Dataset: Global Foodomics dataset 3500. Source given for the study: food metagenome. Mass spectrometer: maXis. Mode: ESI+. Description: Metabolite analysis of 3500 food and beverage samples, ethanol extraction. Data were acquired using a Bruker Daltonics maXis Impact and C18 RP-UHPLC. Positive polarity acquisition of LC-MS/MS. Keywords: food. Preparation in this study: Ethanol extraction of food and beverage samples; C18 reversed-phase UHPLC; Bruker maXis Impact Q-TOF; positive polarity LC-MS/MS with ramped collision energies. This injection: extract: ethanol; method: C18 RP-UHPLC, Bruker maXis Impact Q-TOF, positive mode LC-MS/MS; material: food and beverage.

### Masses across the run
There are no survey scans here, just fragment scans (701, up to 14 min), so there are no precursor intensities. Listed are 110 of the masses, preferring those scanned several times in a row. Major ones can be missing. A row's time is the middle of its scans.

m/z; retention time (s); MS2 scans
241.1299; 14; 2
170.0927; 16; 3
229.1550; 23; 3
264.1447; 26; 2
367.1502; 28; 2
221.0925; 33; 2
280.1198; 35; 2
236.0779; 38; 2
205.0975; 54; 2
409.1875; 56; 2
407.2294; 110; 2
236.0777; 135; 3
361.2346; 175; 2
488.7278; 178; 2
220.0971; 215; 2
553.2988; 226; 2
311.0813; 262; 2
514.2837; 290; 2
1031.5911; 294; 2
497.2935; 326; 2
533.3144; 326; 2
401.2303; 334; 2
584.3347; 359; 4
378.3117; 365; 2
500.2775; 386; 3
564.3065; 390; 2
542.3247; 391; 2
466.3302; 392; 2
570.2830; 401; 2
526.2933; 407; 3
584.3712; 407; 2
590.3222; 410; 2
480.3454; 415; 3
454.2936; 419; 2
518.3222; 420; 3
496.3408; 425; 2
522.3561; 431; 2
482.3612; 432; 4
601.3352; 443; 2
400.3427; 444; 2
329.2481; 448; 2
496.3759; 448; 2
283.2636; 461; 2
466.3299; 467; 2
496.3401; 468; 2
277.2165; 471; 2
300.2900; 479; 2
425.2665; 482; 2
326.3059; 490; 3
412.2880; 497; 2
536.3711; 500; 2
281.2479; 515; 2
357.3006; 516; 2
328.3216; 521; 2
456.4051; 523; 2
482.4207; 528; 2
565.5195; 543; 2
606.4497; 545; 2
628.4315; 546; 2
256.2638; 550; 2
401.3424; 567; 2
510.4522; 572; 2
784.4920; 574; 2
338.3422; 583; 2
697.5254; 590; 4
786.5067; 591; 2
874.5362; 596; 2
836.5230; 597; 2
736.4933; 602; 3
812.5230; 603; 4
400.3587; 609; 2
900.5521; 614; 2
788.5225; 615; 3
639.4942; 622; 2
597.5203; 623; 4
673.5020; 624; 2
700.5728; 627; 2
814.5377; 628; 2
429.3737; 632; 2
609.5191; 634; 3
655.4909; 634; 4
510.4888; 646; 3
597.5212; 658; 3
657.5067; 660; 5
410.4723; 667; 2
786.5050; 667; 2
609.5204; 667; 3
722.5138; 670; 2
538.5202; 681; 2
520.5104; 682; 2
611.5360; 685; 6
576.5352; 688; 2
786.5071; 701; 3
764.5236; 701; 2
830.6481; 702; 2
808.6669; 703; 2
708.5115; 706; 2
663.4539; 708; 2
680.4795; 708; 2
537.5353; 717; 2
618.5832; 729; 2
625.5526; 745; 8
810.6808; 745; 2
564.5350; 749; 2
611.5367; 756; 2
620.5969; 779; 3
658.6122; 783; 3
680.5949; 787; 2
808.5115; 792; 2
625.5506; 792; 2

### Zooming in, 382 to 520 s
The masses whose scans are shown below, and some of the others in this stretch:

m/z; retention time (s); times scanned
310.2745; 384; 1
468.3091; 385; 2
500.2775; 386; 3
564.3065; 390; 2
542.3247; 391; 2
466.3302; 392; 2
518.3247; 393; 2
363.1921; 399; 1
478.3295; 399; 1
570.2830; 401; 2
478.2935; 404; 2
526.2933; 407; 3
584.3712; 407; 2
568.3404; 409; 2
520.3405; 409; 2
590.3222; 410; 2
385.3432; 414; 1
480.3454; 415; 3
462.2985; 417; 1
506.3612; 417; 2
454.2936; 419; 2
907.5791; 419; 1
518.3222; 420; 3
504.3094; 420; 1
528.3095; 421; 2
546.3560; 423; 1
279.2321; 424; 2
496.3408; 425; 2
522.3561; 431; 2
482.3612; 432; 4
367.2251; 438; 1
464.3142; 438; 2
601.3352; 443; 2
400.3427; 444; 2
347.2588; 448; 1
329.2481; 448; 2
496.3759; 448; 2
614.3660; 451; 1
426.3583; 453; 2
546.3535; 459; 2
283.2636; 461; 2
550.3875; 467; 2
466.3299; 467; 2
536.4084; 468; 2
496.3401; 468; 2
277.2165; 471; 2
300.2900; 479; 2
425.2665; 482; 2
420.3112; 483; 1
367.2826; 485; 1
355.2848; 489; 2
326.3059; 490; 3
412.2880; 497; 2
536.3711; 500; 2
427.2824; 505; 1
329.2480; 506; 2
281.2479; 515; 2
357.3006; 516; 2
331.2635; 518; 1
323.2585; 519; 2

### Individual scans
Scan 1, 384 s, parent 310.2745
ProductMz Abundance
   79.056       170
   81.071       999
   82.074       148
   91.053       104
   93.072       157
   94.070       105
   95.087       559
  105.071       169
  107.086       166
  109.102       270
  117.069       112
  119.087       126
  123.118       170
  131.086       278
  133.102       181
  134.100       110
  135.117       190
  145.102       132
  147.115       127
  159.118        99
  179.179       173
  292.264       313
The ion is C19H36NO2+.
Peak assignments: m/z 292.264 C19H34NO+ (loss of H2O); m/z 179.179 C13H23+ (loss of C6H13NO2); m/z 159.118 C12H15+; m/z 145.102 C11H13+; m/z 135.117 C10H15+ (loss of C9H21NO2); m/z 133.102 C10H13+; m/z 131.086 C10H11+; m/z 123.118 C9H15+ (loss of C10H21NO2); m/z 119.087 C9H11+; m/z 117.069 C9H9+; m/z 109.102 C8H13+; m/z 107.086 C8H11+; m/z 105.071 C8H9+; m/z 81.071 C6H9+

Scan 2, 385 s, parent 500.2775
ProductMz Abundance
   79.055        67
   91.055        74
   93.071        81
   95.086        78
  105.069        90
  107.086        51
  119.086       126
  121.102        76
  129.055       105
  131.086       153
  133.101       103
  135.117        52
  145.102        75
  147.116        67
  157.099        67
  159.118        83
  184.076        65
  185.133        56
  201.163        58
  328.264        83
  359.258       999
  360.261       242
The ion is C25H43NO7P+. Class: Glycerophospholipids.
Peak assignments: m/z 359.258 C23H35O3+ (loss of C2H8NO4P); m/z 328.264 C22H34NO+ (loss of C3H9O6P); m/z 185.133 C14H17+; m/z 184.076 C12H10NO+; m/z 145.102 C11H13+; m/z 135.117 C10H15+; m/z 133.101 C10H13+; m/z 131.086 C10H11+; m/z 129.055 C6H9O3+; m/z 121.102 C9H13+; m/z 119.086 C9H11+; m/z 107.086 C8H11+; m/z 105.069 C8H9+; m/z 95.086 C7H11+; m/z 93.071 C7H9+; m/z 91.055 C7H7+; m/z 79.055 C6H7+

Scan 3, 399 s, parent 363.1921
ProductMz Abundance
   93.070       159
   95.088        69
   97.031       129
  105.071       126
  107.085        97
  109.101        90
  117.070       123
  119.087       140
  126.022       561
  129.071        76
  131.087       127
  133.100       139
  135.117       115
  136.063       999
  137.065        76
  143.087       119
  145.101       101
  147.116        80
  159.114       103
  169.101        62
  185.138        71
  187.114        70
By mass alone: 145.101 C11H13+, 136.063 C5H6N5+, 135.117 C10H15+, 117.070 C9H9+, 109.101 C8H13+, 93.070 C7H9+. Commonly read as 136.063 (protonated adenine), though other structures fit.

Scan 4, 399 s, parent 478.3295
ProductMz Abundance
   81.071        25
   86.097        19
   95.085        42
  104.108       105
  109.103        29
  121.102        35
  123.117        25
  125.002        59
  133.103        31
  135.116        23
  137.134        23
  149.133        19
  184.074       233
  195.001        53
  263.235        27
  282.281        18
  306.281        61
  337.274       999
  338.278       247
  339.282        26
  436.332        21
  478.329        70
The ion is C24H49NO6P+. Class: Glycerophospholipids. A better scan would help confirm this.
Peak assignments: m/z 478.329 precursor; m/z 337.274 C21H37O3+; m/z 306.281 C20H36NO+; m/z 184.074 C5H15NO4P+; m/z 104.108 C5H14NO+; m/z 95.085 C7H11+

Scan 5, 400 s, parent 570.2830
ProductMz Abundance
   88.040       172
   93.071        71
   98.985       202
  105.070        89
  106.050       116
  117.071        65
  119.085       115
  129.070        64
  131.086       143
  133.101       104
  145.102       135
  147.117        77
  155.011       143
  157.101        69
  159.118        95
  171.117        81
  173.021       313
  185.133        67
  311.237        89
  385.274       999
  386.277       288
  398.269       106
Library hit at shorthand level: LPS 22:6 | C28H44NO9P | [M+H]+. Compound class: lysophosphatidylserine.
Peak assignments: m/z 385.274 C25H37O3+ (loss of C3H8NO6P); m/z 185.133 C14H17+; m/z 173.021 C3H10O6P+; m/z 171.117 C13H15+; m/z 159.118 C12H15+; m/z 157.101 C12H13+; m/z 155.011 C3H8O5P+; m/z 147.117 C11H15+; m/z 145.102 C11H13+; m/z 133.101 C10H13+; m/z 131.086 C10H11+; m/z 129.070 C10H9+; m/z 119.085 C9H11+; m/z 117.071 C9H9+; m/z 106.050 C3H8NO3+; m/z 105.070 C8H9+; m/z 98.985 H4O4P+; m/z 93.071 C7H9+

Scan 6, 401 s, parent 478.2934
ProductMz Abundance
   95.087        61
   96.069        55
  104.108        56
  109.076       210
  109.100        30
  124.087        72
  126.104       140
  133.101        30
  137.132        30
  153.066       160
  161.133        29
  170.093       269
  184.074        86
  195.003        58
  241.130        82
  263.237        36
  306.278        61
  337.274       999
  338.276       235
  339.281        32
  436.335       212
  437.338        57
The ion is C23H45NO7P+. Class: Glycerophospholipids.
Peak assignments: m/z 337.274 C21H37O3+ (loss of C2H8NO4P); m/z 184.074 C5H15NO4P+; m/z 104.108 C5H14NO+

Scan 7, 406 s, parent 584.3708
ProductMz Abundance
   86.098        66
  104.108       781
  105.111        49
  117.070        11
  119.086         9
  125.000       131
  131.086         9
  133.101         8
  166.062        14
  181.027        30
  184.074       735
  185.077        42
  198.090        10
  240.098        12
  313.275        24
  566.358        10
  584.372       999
[M+H]+ of LPC 23:5, C31H54NO7P (rule-based lipid annotation).
Peak assignments: m/z 584.372 precursor; m/z 184.074 C5H15NO4P+; m/z 125.000 C2H6O4P+; m/z 104.108 C5H14NO+; m/z 86.098 C5H12N+

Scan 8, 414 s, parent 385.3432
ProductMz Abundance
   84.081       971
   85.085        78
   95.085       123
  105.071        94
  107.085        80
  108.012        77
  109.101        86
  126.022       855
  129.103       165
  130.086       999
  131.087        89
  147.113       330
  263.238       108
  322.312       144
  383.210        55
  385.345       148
[M+H]+ of C22H44N2O3; a weak lead is Lys-C16:0, CCCCCCCCCCCCCCCC(=O)NC(CCCCN)C(=O)O or something close to it. Class: Carboxylic acids and derivatives.
Peak assignments: m/z 385.345 precursor; m/z 322.312 C21H40NO+ (loss of CH5NO2); m/z 147.113 C6H15N2O2+; m/z 130.086 C6H12NO2+; m/z 129.103 C6H13N2O+; m/z 109.101 C8H13+; m/z 107.085 C8H11+; m/z 105.071 C8H9+; m/z 84.081 C5H10N+

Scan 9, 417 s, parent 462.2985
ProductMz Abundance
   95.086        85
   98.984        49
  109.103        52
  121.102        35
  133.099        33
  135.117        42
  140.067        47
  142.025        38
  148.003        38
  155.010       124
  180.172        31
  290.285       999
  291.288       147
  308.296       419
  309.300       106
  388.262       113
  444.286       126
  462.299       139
Likely the lipid LPE O-18:3 (C23H44NO6P, [M+H]+).
Peak assignments: m/z 462.299 precursor; m/z 388.262 C20H39NO4P+ (loss of C3H6O2); m/z 308.296 C20H38NO+ (loss of C3H7O5P); m/z 290.285 C20H36N+ (loss of C3H9O6P); m/z 155.010 C3H8O5P+; m/z 135.117 C10H15+; m/z 98.984 H4O4P+; m/z 95.086 C7H11+

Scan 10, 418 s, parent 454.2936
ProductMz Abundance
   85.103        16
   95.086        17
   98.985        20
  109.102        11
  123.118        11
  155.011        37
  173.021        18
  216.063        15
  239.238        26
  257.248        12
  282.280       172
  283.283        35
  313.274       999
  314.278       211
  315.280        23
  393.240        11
Lipid: LPE 16:0 (C21H44NO7P, [M+H]+). The spectrum gives chain length, not branching or attachment site.
Peak assignments: m/z 313.274 C19H37O3+ (loss of C2H8NO4P); m/z 282.280 C18H36NO+ (loss of C3H9O6P)

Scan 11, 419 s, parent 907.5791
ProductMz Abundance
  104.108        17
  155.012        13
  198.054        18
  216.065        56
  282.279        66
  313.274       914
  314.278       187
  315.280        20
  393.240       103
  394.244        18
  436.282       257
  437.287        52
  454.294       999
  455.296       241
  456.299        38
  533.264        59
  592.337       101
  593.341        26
Appears at about the same time as scan 10, and together they fit one molecule, C21H44NO7P, as [M+H]+ there and [2M+H]+ here. The ion is then C42H89N2O14P2+.
Peak assignments: m/z 533.264 C22H47O10P2+; m/z 454.294 C21H45NO7P+; m/z 436.282 C21H43NO6P+; m/z 313.274 C19H37O3+; m/z 282.279 C18H36NO+

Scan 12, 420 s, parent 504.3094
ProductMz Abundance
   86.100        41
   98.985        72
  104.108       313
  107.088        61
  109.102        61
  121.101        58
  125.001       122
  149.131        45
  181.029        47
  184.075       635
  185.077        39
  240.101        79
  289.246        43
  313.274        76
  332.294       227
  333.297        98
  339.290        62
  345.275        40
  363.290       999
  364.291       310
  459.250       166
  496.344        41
The ion is C25H47NO7P+. Class: Glycerophospholipids.
Peak assignments: m/z 363.290 C23H39O3+ (loss of C2H8NO4P); m/z 339.290 C21H39O3+ (loss of C4H8NO4P); m/z 313.274 C19H37O3+ (loss of C6H10NO4P); m/z 240.101 C8H19NO5P+; m/z 184.075 C5H15NO4P+; m/z 125.001 C2H6O4P+; m/z 121.101 C9H13+; m/z 109.102 C8H13+; m/z 104.108 C5H14NO+; m/z 98.985 H4O4P+

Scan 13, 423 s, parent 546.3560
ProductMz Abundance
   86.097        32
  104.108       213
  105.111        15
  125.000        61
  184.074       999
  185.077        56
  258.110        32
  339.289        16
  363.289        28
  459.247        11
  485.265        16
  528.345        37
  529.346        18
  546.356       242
lysophosphatidylcholine; LPC 20:3; C28H52NO7P; [M+H]+.
Peak assignments: m/z 546.356 precursor; m/z 184.074 C5H15NO4P+; m/z 125.000 C2H6O4P+; m/z 104.108 C5H14NO+

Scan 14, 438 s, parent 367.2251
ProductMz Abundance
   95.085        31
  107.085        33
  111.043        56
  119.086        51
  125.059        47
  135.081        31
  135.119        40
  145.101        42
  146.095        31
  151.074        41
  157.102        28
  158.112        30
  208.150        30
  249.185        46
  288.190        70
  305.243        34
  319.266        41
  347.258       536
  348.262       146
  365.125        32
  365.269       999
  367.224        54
Ion formula probably C22H32NaO3+. A better scan would help confirm this. Much of the strong signal is not assigned to this ion.

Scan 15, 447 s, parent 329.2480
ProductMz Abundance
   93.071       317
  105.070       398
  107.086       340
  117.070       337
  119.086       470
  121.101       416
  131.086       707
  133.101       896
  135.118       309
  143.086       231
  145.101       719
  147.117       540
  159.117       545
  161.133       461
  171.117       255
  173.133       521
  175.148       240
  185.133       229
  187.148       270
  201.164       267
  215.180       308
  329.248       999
C22H32O2, seen as [M+H]+: FA 22:6. The chain is known only by its carbons and double bonds. Class: fatty acid.
Peak assignments: m/z 329.248 precursor; m/z 215.180 C16H23+ (loss of C6H10O2); m/z 201.164 C15H21+ (loss of C7H12O2); m/z 187.148 C14H19+ (loss of C8H14O2); m/z 185.133 C14H17+ (loss of C8H16O2); m/z 175.148 C13H19+ (loss of C9H14O2); m/z 173.133 C13H17+ (loss of C9H16O2); m/z 171.117 C13H15+ (loss of C9H18O2); m/z 161.133 C12H17+ (loss of C10H16O2); m/z 159.117 C12H15+ (loss of C10H18O2); m/z 147.117 C11H15+ (loss of C11H18O2); m/z 145.101 C11H13+ (loss of C11H20O2); m/z 143.086 C11H11+ (loss of C11H22O2); m/z 135.118 C10H15+ (loss of C12H18O2); m/z 133.101 C10H13+ (loss of C12H20O2); m/z 131.086 C10H11+ (loss of C12H22O2); m/z 121.101 C9H13+; m/z 119.086 C9H11+; m/z 117.070 C9H9+; m/z 107.086 C8H11+; m/z 105.070 C8H9+; m/z 93.071 C7H9+

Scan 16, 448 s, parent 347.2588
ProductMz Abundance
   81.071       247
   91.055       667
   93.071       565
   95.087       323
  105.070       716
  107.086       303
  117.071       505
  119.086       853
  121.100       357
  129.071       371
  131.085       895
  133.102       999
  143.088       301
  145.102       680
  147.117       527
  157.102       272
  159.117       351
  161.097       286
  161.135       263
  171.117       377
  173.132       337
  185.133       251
Likely formula C22H34O3 ([M+H]+, ion C22H35O3+).
Peak assignments: m/z 185.133 C14H17+ (loss of C8H18O3); m/z 173.132 C13H17+ (loss of C9H18O3); m/z 171.117 C13H15+ (loss of C9H20O3); m/z 161.097 C11H13O+ (loss of C11H22O2); m/z 159.117 C12H15+ (loss of C10H20O3); m/z 157.102 C12H13+ (loss of C10H22O3); m/z 147.117 C11H15+; m/z 145.102 C11H13+; m/z 133.102 C10H13+; m/z 131.085 C10H11+; m/z 129.071 C10H9+; m/z 119.086 C9H11+; m/z 117.071 C9H9+; m/z 107.086 C8H11+; m/z 105.070 C8H9+; m/z 91.055 C7H7+; m/z 81.071 C6H9+

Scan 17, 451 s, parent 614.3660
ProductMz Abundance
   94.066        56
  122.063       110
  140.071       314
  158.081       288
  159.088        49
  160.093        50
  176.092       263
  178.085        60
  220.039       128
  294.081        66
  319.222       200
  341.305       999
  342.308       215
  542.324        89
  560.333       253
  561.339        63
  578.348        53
By mass alone: 140.071 C7H10NO2+, 94.066 C6H8N+.

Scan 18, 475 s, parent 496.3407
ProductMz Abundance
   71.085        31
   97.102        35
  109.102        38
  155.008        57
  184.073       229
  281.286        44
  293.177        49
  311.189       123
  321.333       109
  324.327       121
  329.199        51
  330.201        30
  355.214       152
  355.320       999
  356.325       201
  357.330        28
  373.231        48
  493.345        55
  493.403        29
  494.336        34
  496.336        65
The ion is C24H51NO7P+.

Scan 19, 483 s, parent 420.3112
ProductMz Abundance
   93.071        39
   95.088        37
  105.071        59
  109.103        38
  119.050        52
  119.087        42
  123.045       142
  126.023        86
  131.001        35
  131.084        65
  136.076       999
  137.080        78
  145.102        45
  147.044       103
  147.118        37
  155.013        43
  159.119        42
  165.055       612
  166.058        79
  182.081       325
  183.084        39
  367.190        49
Likely Tyr-C16:0, CCCCCCCCCCCCCCCC(=O)NC(Cc1ccc(O)cc1)C(=O)O or a close isomer (C25H41NO4, [M+H]+). Class: Carboxylic acids and derivatives.
Peak assignments: m/z 182.081 C9H12NO3+; m/z 165.055 C9H9O3+; m/z 147.044 C9H7O2+; m/z 145.102 C11H13+; m/z 136.076 C8H10NO+; m/z 123.045 C7H7O2+; m/z 119.050 C8H7O+; m/z 105.071 C8H9+

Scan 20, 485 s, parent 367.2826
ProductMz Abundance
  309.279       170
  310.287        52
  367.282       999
Ion formula probably C20H40NaO4+. Another ion of the same compound would help confirm this.
Peak assignments: m/z 367.282 precursor; m/z 309.279 C20H37O2+

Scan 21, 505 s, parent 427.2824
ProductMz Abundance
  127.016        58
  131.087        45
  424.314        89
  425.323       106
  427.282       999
The ion is C25H40NaO4+. Another ion of the same compound would help confirm this.

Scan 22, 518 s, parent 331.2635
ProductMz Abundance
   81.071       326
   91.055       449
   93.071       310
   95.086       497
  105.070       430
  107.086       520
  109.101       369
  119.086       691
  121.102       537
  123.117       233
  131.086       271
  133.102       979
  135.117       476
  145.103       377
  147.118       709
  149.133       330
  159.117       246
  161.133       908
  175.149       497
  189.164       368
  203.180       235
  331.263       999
Likely formula C22H34O2 ([M+H]+, ion C22H35O2+).
Peak assignments: m/z 331.263 precursor; m/z 203.180 C15H23+ (loss of C7H12O2); m/z 189.164 C14H21+ (loss of C8H14O2); m/z 175.149 C13H19+ (loss of C9H16O2); m/z 161.133 C12H17+ (loss of C10H18O2); m/z 159.117 C12H15+ (loss of C10H20O2); m/z 149.133 C11H17+ (loss of C11H18O2); m/z 147.118 C11H15+ (loss of C11H20O2); m/z 145.103 C11H13+ (loss of C11H22O2); m/z 135.117 C10H15+ (loss of C12H20O2); m/z 133.102 C10H13+ (loss of C12H22O2); m/z 131.086 C10H11+; m/z 123.117 C9H15+; m/z 121.102 C9H13+; m/z 119.086 C9H11+; m/z 109.101 C8H13+; m/z 107.086 C8H11+; m/z 105.070 C8H9+; m/z 95.086 C7H11+; m/z 93.071 C7H9+; m/z 91.055 C7H7+; m/z 81.071 C6H9+

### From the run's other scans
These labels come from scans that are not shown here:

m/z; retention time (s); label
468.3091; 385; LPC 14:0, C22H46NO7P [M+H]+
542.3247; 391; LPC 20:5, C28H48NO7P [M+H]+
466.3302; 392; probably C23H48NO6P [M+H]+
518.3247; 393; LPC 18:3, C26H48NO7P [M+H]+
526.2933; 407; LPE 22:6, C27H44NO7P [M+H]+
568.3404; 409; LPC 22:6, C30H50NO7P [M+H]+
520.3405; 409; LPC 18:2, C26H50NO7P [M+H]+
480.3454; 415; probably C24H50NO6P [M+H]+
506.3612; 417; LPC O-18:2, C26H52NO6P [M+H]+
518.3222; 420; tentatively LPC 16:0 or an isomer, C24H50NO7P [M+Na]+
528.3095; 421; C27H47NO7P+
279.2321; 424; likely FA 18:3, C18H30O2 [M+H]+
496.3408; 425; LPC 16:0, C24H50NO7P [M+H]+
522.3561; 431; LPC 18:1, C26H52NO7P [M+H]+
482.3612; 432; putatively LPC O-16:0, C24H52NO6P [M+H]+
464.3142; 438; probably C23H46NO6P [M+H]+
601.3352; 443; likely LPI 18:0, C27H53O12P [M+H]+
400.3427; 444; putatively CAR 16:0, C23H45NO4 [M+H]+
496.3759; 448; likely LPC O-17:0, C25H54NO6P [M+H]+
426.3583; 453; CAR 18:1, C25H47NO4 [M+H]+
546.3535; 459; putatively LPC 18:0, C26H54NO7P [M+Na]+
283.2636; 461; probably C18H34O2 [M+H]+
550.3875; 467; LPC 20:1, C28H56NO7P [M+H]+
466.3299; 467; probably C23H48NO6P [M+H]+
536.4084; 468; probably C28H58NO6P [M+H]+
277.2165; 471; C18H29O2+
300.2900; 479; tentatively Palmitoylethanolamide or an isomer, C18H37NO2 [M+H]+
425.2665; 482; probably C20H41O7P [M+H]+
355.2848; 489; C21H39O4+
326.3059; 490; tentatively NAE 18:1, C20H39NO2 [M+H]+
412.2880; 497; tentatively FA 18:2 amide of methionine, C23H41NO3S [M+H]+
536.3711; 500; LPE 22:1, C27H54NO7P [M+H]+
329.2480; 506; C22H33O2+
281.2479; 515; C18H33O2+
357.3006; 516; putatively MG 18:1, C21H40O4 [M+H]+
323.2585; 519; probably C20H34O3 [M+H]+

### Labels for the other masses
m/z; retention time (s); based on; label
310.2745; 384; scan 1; C19H36NO2+
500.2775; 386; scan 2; C25H43NO7P+
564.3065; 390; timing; probably [M+Na]+ of the molecule that gives 542.3247 (LPC 20:5)
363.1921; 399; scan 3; unassigned
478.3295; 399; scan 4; probably C24H49NO6P+
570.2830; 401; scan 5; putatively LPS 22:6, C28H44NO9P [M+H]+
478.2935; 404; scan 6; C23H45NO7P+
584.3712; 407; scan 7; LPC 23:5, C31H54NO7P [M+H]+
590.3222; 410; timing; probably [M+Na]+ of the molecule that gives 568.3404 (LPC 22:6)
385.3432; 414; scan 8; tentatively Lys-C16:0 or an isomer, C22H44N2O3 [M+H]+
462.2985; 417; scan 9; likely LPE O-18:3, C23H44NO6P [M+H]+
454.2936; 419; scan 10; LPE 16:0, C21H44NO7P [M+H]+
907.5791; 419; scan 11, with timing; probably [2M+H]+ of the molecule that gives 454.2936 (LPE 16:0)
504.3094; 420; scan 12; C25H47NO7P+
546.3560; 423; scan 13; LPC 20:3, C28H52NO7P [M+H]+
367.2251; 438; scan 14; tentatively C22H32NaO3+ (the spectrum may be mixed)
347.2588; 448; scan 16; probably C22H34O3 [M+H]+
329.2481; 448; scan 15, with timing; putatively FA 22:6, C22H32O2 [M+H]+, though it may just be [M+H-H2O]+ of the molecule that gives 347.2588 (C22H34O3)
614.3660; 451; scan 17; unassigned
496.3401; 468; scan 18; probably C24H51NO7P+
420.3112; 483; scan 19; likely Tyr-C16:0 or an isomer, C25H41NO4 [M+H]+
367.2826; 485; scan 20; tentatively C20H40NaO4+
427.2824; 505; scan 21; probably C25H40NaO4+
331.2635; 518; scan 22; probably C22H34O2 [M+H]+

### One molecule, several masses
- At 391 s, 2 masses probably come from one molecule, LPC 20:5 (C28H48NO7P): 542.3247 [M+H]+ and 564.3065 [M+Na]+.
- At 409 s, 2 masses probably come from one molecule, LPC 22:6 (C30H50NO7P): 568.3404 [M+H]+ and 590.3222 [M+Na]+.
- At 419 s, 2 masses probably come from one molecule, LPE 16:0 (C21H44NO7P): 454.2936 [M+H]+ and 907.5791 [2M+H]+.